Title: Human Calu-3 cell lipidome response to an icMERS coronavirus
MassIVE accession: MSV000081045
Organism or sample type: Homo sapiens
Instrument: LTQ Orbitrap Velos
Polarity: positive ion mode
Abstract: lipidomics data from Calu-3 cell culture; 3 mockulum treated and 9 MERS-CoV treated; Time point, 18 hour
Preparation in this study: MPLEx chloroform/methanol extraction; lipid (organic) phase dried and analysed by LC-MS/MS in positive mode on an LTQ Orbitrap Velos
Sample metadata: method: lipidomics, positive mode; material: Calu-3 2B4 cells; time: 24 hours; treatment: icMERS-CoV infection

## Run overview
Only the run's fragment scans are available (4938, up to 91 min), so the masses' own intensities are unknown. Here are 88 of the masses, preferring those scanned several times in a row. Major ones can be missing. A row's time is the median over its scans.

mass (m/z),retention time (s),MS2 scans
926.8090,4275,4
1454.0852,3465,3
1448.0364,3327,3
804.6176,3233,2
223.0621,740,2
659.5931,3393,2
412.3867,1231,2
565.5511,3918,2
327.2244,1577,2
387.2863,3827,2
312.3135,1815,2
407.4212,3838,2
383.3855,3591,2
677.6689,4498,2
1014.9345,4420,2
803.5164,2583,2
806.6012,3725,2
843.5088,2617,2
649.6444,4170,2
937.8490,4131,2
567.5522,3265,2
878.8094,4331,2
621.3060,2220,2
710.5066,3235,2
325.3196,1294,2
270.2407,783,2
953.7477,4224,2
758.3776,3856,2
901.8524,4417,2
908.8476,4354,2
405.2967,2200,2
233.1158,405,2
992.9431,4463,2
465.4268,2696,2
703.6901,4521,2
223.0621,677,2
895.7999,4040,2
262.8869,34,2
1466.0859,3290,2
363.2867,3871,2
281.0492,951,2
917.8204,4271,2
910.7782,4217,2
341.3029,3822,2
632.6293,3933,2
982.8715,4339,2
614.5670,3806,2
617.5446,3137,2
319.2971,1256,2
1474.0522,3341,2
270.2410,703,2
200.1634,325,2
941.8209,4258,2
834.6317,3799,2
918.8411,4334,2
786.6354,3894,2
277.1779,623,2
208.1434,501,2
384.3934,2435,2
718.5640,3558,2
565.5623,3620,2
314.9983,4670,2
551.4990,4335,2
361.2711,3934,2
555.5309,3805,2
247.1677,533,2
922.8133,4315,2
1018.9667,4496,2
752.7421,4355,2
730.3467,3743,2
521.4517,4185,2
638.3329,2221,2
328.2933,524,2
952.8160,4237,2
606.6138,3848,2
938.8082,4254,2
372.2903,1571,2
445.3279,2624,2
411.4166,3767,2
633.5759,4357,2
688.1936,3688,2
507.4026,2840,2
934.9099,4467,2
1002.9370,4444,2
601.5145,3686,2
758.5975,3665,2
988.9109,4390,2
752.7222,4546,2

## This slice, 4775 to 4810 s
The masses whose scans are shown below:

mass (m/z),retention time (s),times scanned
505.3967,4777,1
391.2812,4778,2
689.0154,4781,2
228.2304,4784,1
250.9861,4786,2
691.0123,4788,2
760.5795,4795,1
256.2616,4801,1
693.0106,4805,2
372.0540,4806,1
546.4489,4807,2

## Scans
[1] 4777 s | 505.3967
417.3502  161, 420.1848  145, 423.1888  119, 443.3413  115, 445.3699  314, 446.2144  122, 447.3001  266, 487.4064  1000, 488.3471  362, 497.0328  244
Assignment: Best ion formula, uncertain: C30H53N2O4+. A better scan would help confirm this.

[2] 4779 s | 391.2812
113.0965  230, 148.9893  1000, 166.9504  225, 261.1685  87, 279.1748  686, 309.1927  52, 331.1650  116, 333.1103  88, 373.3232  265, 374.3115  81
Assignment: Best ion formula, uncertain: C24H39O4+. Much of the strong signal is not assigned to this ion.

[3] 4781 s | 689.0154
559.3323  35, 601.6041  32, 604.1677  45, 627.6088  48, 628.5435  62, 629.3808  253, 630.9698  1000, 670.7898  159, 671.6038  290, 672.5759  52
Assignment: Likely inorganic or metal-containing ion. Estimated probability 0.65.

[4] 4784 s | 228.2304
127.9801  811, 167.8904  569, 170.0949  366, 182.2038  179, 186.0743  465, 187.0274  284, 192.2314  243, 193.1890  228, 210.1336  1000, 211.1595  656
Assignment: Best ion formula, uncertain: C14H30NO+. A better scan would help confirm this. Much of the strong signal is not assigned to this ion.

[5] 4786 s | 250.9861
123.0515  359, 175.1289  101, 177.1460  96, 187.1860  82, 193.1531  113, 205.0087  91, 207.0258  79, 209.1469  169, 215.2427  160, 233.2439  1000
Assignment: Likely inorganic or metal-containing ion. A better scan would help confirm this. Estimated probability 0.78.

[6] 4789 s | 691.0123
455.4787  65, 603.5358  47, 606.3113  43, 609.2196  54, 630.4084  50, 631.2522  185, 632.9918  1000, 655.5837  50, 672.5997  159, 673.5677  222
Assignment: Likely inorganic or metal-containing ion. A better scan would help confirm this. Estimated probability 0.78.

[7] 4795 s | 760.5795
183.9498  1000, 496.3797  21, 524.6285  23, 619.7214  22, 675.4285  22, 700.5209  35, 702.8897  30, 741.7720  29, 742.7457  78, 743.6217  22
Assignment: Ion formula C42H83NO8P+; adduct and structure open. A better scan would help confirm this. Much of the strong signal is not assigned to this ion.

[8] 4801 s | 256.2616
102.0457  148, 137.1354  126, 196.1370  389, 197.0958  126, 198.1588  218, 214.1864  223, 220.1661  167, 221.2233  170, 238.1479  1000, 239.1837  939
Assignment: Best ion formula, uncertain: C16H34NO+. A better scan would help confirm this. Much of the strong signal is not assigned to this ion.

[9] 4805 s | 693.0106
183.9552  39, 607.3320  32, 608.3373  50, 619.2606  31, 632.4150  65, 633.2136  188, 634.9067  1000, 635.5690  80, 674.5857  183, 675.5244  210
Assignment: Likely inorganic or metal-containing ion. A better scan would help confirm this. Estimated probability 0.78.

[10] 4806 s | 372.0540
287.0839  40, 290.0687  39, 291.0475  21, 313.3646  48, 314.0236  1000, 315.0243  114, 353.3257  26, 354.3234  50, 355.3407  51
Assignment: Likely inorganic or metal-containing ion. A better scan would help confirm this. Estimated probability 0.78.

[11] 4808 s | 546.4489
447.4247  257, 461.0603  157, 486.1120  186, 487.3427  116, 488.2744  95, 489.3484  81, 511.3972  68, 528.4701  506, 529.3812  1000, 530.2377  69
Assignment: Best ion formula, uncertain: C34H60NO4+. A better scan would help confirm this.

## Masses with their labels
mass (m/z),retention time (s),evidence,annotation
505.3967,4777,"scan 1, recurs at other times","tentatively C30H53N2O4+ (perhaps background, or a peak's tail)"
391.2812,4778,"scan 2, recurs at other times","tentatively C24H39O4+ (the spectrum may be mixed) (perhaps background, or a peak's tail)"
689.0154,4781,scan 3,probably an inorganic or metal-containing ion
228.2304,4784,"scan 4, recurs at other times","tentatively C14H30NO+ (the spectrum may be mixed) (perhaps background, or a peak's tail)"
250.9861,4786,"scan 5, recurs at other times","probably an inorganic or metal-containing ion (perhaps background, or a peak's tail)"
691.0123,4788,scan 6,probably an inorganic or metal-containing ion
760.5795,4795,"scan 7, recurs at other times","probably C42H83NO8P+ (the spectrum may be mixed) (perhaps background, or a peak's tail)"
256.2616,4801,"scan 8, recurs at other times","tentatively C16H34NO+ (the spectrum may be mixed) (perhaps background, or a peak's tail)"
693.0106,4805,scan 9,probably an inorganic or metal-containing ion
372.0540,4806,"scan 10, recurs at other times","probably an inorganic or metal-containing ion (perhaps background, or a peak's tail)"
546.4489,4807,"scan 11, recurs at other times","tentatively C34H60NO4+ (perhaps background, or a peak's tail)"